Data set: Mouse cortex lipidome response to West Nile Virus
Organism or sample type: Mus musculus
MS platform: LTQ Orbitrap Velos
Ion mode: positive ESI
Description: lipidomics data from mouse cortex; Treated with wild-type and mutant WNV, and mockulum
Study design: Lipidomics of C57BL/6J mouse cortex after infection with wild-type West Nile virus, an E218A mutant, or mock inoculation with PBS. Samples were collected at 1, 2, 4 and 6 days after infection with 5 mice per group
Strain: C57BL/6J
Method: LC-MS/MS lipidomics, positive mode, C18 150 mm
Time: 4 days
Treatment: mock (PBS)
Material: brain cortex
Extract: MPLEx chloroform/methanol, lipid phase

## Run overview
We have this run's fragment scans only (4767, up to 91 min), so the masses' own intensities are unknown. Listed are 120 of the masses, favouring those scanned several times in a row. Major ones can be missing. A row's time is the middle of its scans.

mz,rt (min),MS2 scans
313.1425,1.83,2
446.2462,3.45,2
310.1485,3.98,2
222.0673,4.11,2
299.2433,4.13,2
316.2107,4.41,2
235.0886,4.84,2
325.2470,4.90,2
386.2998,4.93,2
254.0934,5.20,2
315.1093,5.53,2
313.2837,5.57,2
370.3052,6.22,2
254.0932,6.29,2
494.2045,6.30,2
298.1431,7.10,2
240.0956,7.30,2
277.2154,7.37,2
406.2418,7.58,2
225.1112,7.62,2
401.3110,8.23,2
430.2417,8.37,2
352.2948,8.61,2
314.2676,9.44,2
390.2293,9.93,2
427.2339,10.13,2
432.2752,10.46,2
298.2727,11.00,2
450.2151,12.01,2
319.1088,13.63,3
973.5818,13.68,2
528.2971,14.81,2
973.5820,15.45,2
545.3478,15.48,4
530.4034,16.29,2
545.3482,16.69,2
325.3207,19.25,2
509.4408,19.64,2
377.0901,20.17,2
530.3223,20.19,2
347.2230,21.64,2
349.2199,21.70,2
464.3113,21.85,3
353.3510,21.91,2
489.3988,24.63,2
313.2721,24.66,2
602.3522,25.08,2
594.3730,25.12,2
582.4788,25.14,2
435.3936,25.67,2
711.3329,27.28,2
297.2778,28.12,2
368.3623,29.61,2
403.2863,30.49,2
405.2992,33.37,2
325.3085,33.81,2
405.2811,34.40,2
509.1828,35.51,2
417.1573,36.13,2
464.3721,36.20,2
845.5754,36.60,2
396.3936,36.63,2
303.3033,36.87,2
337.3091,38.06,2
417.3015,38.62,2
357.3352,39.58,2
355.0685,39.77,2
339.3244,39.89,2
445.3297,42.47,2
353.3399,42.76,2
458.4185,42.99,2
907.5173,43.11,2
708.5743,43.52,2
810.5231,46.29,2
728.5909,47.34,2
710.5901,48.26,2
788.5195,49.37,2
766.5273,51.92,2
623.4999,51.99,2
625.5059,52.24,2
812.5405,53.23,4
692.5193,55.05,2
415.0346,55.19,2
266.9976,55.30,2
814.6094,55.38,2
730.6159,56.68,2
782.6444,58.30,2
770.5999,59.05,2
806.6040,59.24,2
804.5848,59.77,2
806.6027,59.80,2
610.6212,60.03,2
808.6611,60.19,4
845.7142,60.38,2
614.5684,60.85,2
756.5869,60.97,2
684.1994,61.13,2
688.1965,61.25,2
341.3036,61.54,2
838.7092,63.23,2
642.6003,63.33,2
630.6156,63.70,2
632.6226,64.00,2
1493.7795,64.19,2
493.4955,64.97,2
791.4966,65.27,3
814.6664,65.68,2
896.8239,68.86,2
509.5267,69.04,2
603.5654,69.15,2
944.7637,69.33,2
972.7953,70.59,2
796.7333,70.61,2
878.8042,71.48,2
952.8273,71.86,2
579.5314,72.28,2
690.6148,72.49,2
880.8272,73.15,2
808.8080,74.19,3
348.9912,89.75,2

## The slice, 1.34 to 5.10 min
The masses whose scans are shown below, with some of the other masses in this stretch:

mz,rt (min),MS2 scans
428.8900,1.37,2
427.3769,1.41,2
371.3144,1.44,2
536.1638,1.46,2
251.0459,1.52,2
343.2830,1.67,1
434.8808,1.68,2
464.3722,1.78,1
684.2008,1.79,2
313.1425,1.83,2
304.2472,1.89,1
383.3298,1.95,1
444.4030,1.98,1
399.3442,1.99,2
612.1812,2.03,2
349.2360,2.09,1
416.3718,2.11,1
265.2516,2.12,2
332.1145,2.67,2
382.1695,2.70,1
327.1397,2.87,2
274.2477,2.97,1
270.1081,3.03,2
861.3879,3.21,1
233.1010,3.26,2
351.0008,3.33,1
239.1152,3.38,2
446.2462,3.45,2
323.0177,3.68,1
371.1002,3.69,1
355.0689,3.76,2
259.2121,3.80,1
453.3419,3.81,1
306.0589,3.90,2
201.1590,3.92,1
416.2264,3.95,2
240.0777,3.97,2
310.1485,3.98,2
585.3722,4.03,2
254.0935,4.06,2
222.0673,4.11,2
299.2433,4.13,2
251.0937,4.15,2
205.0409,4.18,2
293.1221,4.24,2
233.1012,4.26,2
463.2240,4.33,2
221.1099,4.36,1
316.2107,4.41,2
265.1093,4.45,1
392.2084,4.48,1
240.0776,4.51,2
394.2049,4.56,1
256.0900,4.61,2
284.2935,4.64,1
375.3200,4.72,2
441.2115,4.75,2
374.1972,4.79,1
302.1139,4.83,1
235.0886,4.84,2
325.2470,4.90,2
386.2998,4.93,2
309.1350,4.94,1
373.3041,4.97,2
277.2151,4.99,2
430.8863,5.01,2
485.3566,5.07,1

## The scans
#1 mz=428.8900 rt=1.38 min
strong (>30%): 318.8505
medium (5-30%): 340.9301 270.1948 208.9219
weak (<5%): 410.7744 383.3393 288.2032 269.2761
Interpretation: The ion is C9H16Cl6O4P+. This scan alone may not settle the call. Some main peaks are unassigned, so the spectrum may be mixed.

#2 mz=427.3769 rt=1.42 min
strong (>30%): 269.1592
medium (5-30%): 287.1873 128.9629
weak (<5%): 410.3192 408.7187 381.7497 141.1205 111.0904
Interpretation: The ion is C26H51O4+. This scan alone may not settle the call. Some main peaks are unassigned, so the spectrum may be mixed.

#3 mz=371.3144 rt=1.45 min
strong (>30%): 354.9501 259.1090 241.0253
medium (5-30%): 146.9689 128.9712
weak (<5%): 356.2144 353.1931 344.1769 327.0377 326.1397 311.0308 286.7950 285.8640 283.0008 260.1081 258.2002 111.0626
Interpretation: The ion is C22H43O4+. This scan alone may not settle the call. Some main peaks are unassigned, so the spectrum may be mixed.

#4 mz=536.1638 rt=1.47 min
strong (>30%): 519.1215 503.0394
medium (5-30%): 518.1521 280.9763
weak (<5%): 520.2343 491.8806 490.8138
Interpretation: Reads as siloxane background ion. This scan alone may not settle the call.

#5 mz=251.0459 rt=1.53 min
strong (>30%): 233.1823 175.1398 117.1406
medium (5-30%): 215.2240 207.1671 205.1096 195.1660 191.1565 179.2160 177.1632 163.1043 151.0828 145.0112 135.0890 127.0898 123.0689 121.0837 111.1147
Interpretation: Reads as inorganic or metal-containing ion. This scan alone may not settle the call.

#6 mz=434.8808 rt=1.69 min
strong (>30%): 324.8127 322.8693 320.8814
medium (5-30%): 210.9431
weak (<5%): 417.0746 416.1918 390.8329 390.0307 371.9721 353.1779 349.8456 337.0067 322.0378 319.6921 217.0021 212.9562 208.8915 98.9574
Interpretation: Reads as inorganic or metal-containing ion.

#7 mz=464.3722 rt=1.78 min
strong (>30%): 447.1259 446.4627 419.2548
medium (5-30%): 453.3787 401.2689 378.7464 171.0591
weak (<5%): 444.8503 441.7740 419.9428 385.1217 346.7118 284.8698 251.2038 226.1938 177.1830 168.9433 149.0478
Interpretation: Ion formula probably C28H50NO4+. This scan alone may not settle the call. Some main peaks are unassigned, so the spectrum may be mixed.

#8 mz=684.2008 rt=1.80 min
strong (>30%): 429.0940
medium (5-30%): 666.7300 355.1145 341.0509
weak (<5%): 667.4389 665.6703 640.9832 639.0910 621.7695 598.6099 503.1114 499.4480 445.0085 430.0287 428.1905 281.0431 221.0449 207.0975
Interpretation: Reads as siloxane background ion. This scan alone may not settle the call.

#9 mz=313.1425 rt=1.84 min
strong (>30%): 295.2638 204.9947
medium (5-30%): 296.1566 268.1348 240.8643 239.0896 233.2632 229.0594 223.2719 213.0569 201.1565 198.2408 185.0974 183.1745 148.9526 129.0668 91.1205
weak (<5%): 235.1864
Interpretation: Ion formula probably C19H21O4+. This scan alone may not settle the call.

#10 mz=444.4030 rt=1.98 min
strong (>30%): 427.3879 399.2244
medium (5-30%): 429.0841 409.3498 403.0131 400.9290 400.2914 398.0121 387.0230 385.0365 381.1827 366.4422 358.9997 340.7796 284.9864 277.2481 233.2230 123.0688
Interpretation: Ion formula probably C26H54NO4+. Some main peaks are unassigned, so the spectrum may be mixed.

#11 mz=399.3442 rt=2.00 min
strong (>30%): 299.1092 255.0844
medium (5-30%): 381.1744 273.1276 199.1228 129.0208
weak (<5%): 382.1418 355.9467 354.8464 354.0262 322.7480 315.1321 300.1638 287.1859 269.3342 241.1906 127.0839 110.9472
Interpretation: The ion is C24H47O4+. This scan alone may not settle the call. Some main peaks are unassigned, so the spectrum may be mixed.

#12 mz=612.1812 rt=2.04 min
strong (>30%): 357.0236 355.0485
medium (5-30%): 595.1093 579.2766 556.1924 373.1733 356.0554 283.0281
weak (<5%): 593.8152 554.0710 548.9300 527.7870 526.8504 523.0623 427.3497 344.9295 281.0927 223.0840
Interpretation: Reads as siloxane background ion. This scan alone may not settle the call.

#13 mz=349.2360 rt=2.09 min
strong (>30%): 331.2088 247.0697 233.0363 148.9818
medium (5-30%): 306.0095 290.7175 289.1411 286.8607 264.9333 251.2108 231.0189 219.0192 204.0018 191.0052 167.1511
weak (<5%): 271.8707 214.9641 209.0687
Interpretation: Ion formula probably C21H33O4+. This scan alone may not settle the call. Some main peaks are unassigned, so the spectrum may be mixed.

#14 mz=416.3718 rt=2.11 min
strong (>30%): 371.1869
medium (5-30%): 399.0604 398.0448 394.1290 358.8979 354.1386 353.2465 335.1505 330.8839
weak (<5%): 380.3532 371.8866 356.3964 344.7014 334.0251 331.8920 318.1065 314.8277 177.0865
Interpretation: Ion formula probably C24H50NO4+. Some main peaks are unassigned, so the spectrum may be mixed.

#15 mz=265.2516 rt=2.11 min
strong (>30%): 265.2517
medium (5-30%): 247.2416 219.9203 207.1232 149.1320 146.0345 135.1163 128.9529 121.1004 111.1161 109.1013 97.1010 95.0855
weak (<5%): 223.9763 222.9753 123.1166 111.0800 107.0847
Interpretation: The ion is C18H33O+. This scan alone may not settle the call.
Peak formulas, by exact mass:
- 265.2517 precursor
- 247.2416 C18H31+ (H2O lost)
- 149.1320 C11H17+
- 135.1163 C10H15+
- 123.1166 C9H15+
- 121.1004 C9H13+
- 111.1161 C8H15+
- 111.0800 C7H11O+
- 109.1013 C8H13+
- 107.0847 C8H11+
- 97.1010 C7H13+
- 95.0855 C7H11+

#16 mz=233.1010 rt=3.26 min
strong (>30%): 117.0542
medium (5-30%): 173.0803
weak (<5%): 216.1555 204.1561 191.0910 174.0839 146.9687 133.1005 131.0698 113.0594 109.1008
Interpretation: The ion is C10H17O6+.
Peak formulas, by exact mass:
- 191.0910 C8H15O5+ (C2H2O lost)
- 173.0803 C8H13O4+ (C2H4O2 lost)
- 117.0542 C5H9O3+
- 113.0594 C6H9O2+

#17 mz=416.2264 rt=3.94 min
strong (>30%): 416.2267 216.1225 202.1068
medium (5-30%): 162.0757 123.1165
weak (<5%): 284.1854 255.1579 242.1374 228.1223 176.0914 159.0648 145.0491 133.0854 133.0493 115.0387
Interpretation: Ion C20H34NO8+, likely [M+H]+ of C20H33NO8; structure open.
Peak formulas, by exact mass:
- 416.2267 precursor
- 228.1223 C11H18NO4+
- 216.1225 C10H18NO4+
- 202.1068 C9H16NO4+
- 162.0757 C6H12NO4+
- 123.1165 C9H15+
Possible structures for C20H33NO8 [M+H]+ (probability):
- COC(=O)CCC(=O)OC1CC(C)(C)N(CCOC(=O)CCC(=O)O)C(C)(C)C1 (in silico): 21%
- other: 79%

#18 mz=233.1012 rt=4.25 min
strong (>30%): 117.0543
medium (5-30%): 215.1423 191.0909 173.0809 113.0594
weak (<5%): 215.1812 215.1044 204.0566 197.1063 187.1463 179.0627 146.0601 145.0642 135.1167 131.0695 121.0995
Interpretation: The ion is C10H17O6+.
Peak formulas, by exact mass:
- 191.0909 C8H15O5+ (C2H2O lost)
- 173.0809 C8H13O4+ (C2H4O2 lost)
- 117.0543 C5H9O3+
- 113.0594 C6H9O2+

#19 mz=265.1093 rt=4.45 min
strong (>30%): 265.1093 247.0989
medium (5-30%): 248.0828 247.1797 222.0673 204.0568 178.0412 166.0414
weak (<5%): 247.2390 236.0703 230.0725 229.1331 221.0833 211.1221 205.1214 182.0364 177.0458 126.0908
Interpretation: Ion formula probably C14H18ClN2O+.
Peak formulas, by exact mass:
- 265.1093 precursor
- 248.0828 C14H15ClNO+ (NH3 lost)
- 247.0989 C14H16ClN2+ (H2O lost)
- 229.1331 C14H17N2O+ (HCl lost)
- 222.0673 C12H13ClNO+ (C2H5N lost)
- 204.0568 C12H11ClN+ (C2H7NO lost)
- 178.0412 C10H9ClN+ (C4H9NO lost)
- 166.0414 C9H9ClN+ (C5H9NO lost)

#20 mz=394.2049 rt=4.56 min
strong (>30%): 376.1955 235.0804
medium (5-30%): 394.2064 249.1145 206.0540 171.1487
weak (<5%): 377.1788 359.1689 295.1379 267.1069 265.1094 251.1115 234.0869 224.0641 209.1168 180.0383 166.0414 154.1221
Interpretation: Ion formula probably C21H31ClN3O2+. The selected precursor is its M+2 isotope peak.

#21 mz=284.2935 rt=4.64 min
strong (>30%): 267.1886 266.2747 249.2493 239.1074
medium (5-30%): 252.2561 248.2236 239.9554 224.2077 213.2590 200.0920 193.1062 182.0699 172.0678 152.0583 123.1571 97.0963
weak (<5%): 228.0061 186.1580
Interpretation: Ion formula probably C18H38NO+.

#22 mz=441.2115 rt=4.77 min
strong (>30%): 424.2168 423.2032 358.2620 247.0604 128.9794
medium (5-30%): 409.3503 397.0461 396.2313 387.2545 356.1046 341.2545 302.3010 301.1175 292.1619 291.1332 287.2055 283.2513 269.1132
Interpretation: Ion formula probably C23H29N4O5+.

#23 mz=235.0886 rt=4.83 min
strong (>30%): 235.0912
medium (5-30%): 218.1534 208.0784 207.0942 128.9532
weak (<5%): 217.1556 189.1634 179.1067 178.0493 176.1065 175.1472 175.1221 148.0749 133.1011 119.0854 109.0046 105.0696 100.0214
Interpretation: Neutral losses: HCN to 208.0784, CO to 207.0942. Low-mass fragments fit 133.1011 C10H13+, 119.0854 C9H11+, 105.0696 C8H9+. No formula scored well. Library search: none.

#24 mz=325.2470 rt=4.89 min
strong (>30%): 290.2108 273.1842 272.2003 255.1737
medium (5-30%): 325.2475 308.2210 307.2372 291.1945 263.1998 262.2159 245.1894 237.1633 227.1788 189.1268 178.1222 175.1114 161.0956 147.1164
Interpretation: Neutral losses: NH3 to 308.2210, H2O + NH3 to 290.2108. Ranked ion formulas (unconfirmed): C18H33N2O3+, score 0.85. The first would be C18H32N2O3 as [M+H]+. If C18H33N2O3+: fragments: 308.2210 C18H30NO3+, 307.2372 C18H31N2O2+, 290.2108 C18H28NO2+, 272.2003 C18H26NO+, 263.1998 C17H27O2+, 262.2159 C17H28NO+, 245.1894 C17H25O+, 227.1788 C17H23+, 178.1222 C11H16NO+, 175.1114 C12H15O+, 161.0956 C11H13O+, 147.1164 C11H15+. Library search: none.

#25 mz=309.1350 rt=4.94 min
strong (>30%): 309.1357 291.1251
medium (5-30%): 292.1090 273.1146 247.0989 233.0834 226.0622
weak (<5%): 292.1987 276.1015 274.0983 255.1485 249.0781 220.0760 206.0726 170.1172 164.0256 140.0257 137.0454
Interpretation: Ion C16H22ClN2O2+, likely [M+H]+ of C16H21ClN2O2; structure open.
Peak formulas, by exact mass:
- 309.1357 precursor
- 292.1090 C16H19ClNO2+ (NH3 lost)
- 291.1251 C16H20ClN2O+ (H2O lost)
- 273.1146 C16H18ClN2+ (2 H2O lost)
- 247.0989 C14H16ClN2+ (C2H6O2 lost)
- 233.0834 C13H14ClN2+ (C3H8O2 lost)
- 226.0622 C11H13ClNO2+ (C5H9N lost)
- 206.0726 C12H13ClN+
- 140.0257 C7H7ClN+

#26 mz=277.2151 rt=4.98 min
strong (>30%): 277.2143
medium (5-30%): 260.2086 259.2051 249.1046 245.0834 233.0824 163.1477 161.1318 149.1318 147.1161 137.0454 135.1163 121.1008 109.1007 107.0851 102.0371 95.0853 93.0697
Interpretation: The ion is C18H29O2+.
Peak formulas, by exact mass:
- 277.2143 precursor
- 259.2051 C18H27O+ (H2O lost)
- 163.1477 C12H19+
- 161.1318 C12H17+
- 149.1318 C11H17+
- 147.1161 C11H15+
- 135.1163 C10H15+
- 121.1008 C9H13+
- 109.1007 C8H13+
- 107.0851 C8H11+
- 95.0853 C7H11+
- 93.0697 C7H9+

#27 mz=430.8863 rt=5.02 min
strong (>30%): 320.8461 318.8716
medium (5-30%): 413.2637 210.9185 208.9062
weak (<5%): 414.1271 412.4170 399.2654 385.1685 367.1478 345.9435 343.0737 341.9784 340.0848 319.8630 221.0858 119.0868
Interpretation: Reads as inorganic or metal-containing ion. This scan alone may not settle the call.

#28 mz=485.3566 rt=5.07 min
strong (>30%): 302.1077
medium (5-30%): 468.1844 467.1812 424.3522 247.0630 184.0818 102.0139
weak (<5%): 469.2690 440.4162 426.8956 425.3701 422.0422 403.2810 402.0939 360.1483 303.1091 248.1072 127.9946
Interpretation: Ion formula probably C26H49N2O6+. This scan alone may not settle the call. Some main peaks are unassigned, so the spectrum may be mixed.

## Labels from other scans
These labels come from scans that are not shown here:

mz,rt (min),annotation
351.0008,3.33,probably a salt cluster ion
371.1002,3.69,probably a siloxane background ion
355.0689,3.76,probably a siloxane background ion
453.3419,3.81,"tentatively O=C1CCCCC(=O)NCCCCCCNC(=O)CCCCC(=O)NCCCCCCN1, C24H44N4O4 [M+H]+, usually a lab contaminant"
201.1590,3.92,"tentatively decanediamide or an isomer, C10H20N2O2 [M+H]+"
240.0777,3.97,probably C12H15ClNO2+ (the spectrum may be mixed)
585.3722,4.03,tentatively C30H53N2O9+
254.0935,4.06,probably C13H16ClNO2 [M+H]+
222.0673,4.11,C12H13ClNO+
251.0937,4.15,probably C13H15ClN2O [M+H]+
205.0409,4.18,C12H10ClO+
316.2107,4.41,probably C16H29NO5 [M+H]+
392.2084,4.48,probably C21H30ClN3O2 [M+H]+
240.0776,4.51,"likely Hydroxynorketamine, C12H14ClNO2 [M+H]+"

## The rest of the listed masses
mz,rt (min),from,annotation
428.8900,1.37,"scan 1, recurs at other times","probably C9H16Cl6O4P+ (the spectrum may be mixed) (perhaps background, or a peak's tail)"
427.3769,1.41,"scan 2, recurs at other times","probably C26H51O4+ (the spectrum may be mixed) (perhaps background, or a peak's tail)"
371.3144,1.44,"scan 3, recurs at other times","probably C22H43O4+ (the spectrum may be mixed) (perhaps background, or a peak's tail)"
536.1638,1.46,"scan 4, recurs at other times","probably a siloxane background ion (perhaps background, or a peak's tail)"
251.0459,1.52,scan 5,probably an inorganic or metal-containing ion
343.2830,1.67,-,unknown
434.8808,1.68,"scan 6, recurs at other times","probably an inorganic or metal-containing ion (perhaps background, or a peak's tail)"
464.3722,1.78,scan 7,tentatively C28H50NO4+ (the spectrum may be mixed)
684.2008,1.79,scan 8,probably a siloxane background ion
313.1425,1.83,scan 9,tentatively C19H21O4+
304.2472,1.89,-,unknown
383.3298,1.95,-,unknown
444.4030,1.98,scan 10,tentatively C26H54NO4+ (the spectrum may be mixed)
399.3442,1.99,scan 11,probably C24H47O4+ (the spectrum may be mixed)
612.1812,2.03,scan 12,probably a siloxane background ion
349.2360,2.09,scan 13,tentatively C21H33O4+ (the spectrum may be mixed)
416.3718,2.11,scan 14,tentatively C24H50NO4+ (the spectrum may be mixed)
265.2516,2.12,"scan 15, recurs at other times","probably C18H33O+ (perhaps background, or a peak's tail)"
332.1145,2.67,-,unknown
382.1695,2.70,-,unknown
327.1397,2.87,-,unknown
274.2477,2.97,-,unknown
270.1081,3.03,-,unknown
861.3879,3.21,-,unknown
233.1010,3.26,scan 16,C10H17O6+
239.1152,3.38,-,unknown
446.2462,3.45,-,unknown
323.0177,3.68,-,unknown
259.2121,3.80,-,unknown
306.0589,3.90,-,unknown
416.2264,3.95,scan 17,probably C20H33NO8 [M+H]+
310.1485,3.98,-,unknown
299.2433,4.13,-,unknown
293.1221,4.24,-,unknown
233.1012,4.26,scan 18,C10H17O6+
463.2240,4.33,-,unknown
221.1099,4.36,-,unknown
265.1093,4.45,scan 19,tentatively C14H18ClN2O+
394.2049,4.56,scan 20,perhaps an isotope peak of C21H31ClN3O2+
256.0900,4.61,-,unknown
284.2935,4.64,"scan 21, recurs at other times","tentatively C18H38NO+ (perhaps background, or a peak's tail)"
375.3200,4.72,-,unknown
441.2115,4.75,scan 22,tentatively C23H29N4O5+
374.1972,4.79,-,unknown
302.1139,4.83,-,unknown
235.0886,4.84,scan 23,unknown
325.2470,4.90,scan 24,unknown
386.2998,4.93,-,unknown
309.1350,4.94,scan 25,probably C16H21ClN2O2 [M+H]+
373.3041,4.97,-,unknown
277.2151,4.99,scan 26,C18H29O2+
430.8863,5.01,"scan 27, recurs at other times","probably an inorganic or metal-containing ion (perhaps background, or a peak's tail)"
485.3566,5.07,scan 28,tentatively C26H49N2O6+ (the spectrum may be mixed)